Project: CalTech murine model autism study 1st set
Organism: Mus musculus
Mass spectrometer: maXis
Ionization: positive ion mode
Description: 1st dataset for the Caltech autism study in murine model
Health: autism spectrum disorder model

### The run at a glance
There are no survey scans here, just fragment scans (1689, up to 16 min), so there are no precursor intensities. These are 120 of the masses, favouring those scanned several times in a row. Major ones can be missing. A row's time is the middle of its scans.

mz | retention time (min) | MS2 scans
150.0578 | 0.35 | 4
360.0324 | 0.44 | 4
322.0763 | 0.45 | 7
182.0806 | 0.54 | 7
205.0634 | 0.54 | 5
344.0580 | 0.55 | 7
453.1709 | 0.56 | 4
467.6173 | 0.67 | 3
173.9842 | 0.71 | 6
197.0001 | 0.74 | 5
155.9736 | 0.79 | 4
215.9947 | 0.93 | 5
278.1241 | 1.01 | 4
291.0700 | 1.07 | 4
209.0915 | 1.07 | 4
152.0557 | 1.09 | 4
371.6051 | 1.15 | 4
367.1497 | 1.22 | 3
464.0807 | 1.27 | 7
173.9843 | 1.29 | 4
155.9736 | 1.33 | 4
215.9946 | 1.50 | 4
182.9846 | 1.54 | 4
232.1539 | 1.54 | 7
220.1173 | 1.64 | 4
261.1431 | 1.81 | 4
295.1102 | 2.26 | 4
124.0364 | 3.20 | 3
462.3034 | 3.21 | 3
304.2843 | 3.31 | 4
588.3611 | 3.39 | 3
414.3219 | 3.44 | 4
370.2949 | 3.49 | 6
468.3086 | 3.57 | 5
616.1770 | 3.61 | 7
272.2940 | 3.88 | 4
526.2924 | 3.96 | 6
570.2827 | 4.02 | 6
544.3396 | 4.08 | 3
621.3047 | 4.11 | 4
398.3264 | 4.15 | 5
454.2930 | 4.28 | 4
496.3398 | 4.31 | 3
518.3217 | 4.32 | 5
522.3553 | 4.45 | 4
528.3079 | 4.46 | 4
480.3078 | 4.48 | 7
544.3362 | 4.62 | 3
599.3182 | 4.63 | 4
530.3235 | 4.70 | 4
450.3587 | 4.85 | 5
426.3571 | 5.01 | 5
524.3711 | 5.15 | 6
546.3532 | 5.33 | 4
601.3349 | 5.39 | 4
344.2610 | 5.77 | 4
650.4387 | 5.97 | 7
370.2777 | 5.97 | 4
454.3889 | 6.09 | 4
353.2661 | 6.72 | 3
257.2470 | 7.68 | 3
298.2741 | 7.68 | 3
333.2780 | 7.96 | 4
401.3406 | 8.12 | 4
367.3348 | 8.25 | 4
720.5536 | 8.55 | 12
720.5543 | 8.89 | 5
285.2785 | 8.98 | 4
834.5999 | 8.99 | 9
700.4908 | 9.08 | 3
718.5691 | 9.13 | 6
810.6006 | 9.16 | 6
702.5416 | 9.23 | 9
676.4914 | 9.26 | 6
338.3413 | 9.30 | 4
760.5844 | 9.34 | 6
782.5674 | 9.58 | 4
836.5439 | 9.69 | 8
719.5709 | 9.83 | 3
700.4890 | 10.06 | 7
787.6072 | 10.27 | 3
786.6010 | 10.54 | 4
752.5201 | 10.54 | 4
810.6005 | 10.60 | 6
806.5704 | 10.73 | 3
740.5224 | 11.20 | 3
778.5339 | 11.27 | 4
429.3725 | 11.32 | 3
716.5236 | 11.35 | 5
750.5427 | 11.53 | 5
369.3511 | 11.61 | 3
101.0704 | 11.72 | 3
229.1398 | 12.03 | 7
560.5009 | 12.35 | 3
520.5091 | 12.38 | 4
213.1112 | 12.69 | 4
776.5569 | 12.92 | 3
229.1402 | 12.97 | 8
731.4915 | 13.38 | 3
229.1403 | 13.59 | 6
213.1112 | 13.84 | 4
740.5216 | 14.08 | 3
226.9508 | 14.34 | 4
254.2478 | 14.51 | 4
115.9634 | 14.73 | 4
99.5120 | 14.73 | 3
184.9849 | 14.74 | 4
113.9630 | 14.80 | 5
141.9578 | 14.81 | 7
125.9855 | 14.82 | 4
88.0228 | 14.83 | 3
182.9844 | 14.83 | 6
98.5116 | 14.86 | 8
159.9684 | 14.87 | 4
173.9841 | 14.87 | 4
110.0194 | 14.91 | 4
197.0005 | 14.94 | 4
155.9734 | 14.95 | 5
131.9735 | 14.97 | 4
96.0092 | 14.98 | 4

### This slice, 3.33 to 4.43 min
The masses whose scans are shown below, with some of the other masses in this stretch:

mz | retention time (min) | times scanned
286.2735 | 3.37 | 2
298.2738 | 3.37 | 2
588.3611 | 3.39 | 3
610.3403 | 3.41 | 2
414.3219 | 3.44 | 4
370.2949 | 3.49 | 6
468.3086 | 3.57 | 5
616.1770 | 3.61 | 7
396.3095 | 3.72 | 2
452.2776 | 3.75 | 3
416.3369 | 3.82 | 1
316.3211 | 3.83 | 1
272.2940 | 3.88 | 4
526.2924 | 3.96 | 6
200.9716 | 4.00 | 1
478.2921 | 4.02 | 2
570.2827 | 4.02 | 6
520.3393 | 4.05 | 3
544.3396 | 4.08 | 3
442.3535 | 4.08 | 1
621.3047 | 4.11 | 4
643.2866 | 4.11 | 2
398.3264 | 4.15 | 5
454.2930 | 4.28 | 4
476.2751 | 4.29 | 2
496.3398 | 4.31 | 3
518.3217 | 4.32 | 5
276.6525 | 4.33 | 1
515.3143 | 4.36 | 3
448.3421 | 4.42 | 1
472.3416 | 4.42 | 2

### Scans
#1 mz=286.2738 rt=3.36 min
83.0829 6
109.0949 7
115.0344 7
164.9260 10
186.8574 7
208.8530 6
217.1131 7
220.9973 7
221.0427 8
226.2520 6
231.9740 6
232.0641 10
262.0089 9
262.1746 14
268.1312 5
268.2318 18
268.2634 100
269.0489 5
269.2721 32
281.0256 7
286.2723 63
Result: Fragments: 268.2634 C17H34NO+, 226.2520 C15H32N+. Ion formula C17H36NO2+; adduct and structure open.

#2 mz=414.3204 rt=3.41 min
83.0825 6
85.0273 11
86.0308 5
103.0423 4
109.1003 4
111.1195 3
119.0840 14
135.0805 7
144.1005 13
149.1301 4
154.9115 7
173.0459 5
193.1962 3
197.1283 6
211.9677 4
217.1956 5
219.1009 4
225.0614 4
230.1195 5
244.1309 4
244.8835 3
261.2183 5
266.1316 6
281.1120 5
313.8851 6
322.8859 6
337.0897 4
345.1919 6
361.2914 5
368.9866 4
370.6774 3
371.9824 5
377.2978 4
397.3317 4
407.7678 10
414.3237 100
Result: Peaks explained: 144.1005 C7H14NO2+, 135.0805 C9H11O+, 85.0273 C4H5O2+. CAR 16:1;O, C23H43NO5, [M+H]+; acylcarnitine by its class-specific fragments.

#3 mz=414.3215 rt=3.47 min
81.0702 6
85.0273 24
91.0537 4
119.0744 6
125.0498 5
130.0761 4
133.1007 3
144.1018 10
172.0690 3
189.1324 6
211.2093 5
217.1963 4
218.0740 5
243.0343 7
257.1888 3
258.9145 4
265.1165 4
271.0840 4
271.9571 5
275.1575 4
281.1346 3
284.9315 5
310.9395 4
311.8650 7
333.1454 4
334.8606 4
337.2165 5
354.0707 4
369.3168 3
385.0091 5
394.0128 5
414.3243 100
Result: Fragments: 144.1018 C7H14NO2+, 85.0273 C4H5O2+. Level 3: CAR 16:1;O | C23H43NO5 | [M+H]+.

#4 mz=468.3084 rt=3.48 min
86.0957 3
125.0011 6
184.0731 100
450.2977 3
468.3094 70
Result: Ion formula C22H47NO7P+; adduct and structure open. Class: Glycerophospholipids.

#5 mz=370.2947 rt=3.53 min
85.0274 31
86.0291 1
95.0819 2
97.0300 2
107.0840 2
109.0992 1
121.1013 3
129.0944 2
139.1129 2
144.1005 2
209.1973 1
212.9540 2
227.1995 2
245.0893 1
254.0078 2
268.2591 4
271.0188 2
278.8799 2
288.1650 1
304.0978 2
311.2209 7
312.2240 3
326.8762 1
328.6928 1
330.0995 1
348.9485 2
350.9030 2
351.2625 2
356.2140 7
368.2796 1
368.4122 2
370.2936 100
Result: Peaks explained: 311.2209 C18H31O4+, 227.1995 C14H27O2+, 144.1005 C7H14NO2+, 121.1013 C9H13+, 85.0274 C4H5O2+. CAR 14:1, C21H39NO4, [M+H]+; acylcarnitine by its class-specific fragments.

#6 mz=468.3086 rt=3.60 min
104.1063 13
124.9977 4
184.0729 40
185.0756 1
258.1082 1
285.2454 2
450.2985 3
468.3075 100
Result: Fragment formulas: 184.0729 C5H15NO4P+, 104.1063 C5H14NO+. [M+H]+ of LPC 14:0, C22H46NO7P (rule-based lipid annotation).

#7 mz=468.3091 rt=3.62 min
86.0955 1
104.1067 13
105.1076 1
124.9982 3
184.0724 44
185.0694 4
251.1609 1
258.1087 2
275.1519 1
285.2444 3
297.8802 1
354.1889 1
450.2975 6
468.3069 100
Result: Peaks explained: 184.0724 C5H15NO4P+, 104.1067 C5H14NO+. Level 3: LPC 14:0 | C22H46NO7P | [M+H]+. The spectrum gives chain length, not branching or attachment site.

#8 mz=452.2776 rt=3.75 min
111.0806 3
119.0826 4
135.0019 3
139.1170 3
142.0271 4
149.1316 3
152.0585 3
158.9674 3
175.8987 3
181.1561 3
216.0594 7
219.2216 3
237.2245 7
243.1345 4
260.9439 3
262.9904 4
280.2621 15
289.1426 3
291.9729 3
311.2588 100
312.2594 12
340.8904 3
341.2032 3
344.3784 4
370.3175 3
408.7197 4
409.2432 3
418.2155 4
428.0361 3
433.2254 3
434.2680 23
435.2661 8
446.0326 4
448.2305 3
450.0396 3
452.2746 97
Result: Assigned product ions: 280.2621 C18H34NO+, 243.1345 C9H24O5P+. Lipid: LPE 16:1 (C21H42NO7P, [M+H]+). The chain is known only by its carbons and double bonds.

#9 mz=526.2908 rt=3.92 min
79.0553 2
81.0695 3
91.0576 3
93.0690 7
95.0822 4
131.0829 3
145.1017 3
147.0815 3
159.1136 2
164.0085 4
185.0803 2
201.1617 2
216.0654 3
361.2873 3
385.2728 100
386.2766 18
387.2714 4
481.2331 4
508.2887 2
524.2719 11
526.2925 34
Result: Assigned product ions: 481.2331 C25H38O7P+, 385.2728 C25H37O3+, 93.0690 C7H9+. Lipid: LPE 22:6 (C27H44NO7P, [M+H]+).

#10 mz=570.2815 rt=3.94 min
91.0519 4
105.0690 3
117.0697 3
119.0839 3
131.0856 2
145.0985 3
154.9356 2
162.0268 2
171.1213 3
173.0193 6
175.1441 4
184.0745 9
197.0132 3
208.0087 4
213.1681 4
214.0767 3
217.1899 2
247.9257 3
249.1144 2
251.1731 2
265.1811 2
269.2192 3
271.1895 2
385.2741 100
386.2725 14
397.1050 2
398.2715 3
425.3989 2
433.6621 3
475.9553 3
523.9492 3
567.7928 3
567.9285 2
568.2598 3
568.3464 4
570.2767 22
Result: Ion formula C28H45NO9P+; adduct and structure open. Class: Glycerophospholipids.

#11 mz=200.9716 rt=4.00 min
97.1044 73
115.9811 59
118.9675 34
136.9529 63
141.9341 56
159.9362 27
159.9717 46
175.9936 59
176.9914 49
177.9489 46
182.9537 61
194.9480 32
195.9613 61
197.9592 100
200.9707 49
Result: Reads as inorganic or metal-containing ion.

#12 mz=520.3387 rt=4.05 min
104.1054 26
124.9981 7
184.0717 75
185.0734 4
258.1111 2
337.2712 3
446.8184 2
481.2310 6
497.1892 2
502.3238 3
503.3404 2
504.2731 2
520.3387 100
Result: Fragments are those of a lysophosphatidylcholine. Mass fits LPC 18:2, C26H50NO7P, as [M+H]+.

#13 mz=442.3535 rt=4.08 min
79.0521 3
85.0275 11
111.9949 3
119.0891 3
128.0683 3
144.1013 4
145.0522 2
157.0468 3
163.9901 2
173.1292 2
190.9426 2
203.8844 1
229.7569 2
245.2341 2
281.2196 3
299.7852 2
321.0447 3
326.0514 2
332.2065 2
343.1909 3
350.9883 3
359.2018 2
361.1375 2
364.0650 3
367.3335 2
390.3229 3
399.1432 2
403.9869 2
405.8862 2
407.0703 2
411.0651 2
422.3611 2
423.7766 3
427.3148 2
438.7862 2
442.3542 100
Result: Assigned product ions: 144.1013 C7H14NO2+, 85.0275 C4H5O2+. CAR 18:1;O, C25H47NO5, [M+H]+; acylcarnitine by its class-specific fragments. Only the carbons, unsaturation and extra oxygens of the chain are known.

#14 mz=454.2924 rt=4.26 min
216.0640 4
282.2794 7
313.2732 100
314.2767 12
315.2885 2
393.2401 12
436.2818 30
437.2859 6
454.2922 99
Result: Fragments are those of a lysophosphatidylethanolamine. Mass fits LPE 16:0, C21H44NO7P, as [M+H]+.

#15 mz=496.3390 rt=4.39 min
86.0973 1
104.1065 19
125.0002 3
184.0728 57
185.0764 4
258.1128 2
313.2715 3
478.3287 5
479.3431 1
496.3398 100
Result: Lipid: LPC 16:0 (C24H50NO7P, [M+H]+).

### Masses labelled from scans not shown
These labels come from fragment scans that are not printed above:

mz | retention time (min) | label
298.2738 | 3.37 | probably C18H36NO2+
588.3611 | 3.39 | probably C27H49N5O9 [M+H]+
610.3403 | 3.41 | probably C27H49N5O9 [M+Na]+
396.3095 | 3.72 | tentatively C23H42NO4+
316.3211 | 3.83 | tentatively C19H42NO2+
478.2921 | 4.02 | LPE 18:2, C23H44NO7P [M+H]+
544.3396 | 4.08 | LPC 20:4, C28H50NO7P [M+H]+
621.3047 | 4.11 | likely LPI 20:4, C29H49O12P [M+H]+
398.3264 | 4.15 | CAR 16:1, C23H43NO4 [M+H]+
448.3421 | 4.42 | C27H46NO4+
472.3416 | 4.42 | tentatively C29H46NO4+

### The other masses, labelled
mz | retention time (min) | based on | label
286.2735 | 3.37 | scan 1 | C17H36NO2+
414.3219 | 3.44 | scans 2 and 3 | CAR 16:1;O, C23H43NO5 [M+H]+
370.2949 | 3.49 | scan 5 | CAR 14:1, C21H39NO4 [M+H]+
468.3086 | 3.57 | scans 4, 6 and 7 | LPC 14:0, C22H46NO7P [M+H]+
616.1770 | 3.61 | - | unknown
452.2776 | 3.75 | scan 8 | LPE 16:1, C21H42NO7P [M+H]+
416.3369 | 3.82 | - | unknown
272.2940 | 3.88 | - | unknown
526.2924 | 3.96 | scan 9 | LPE 22:6, C27H44NO7P [M+H]+
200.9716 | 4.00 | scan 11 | probably an inorganic or metal-containing ion
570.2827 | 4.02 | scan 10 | C28H45NO9P+
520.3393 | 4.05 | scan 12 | LPC 18:2, C26H50NO7P [M+H]+
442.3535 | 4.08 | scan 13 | CAR 18:1;O, C25H47NO5 [M+H]+
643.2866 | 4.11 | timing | probably [M+Na]+ of the molecule that gives 621.3047 (likely LPI 20:4)
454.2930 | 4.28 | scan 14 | LPE 16:0, C21H44NO7P [M+H]+
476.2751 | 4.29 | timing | probably [M+Na]+ of the molecule that gives 454.2930 (LPE 16:0)
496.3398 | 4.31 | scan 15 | LPC 16:0, C24H50NO7P [M+H]+
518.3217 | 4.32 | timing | probably [M+Na]+ of the molecule that gives 496.3398 (LPC 16:0)
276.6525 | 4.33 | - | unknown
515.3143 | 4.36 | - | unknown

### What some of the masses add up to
- At 4.11 min, 2 masses probably come from one molecule, likely LPI 20:4 (C29H49O12P): 621.3047 [M+H]+ and 643.2866 [M+Na]+.
- At 4.28 min, 2 masses probably come from one molecule, LPE 16:0 (C21H44NO7P): 454.2930 [M+H]+ and 476.2751 [M+Na]+.
- At 4.31 min, 2 masses probably come from one molecule, LPC 16:0 (C24H50NO7P): 496.3398 [M+H]+ and 518.3217 [M+Na]+.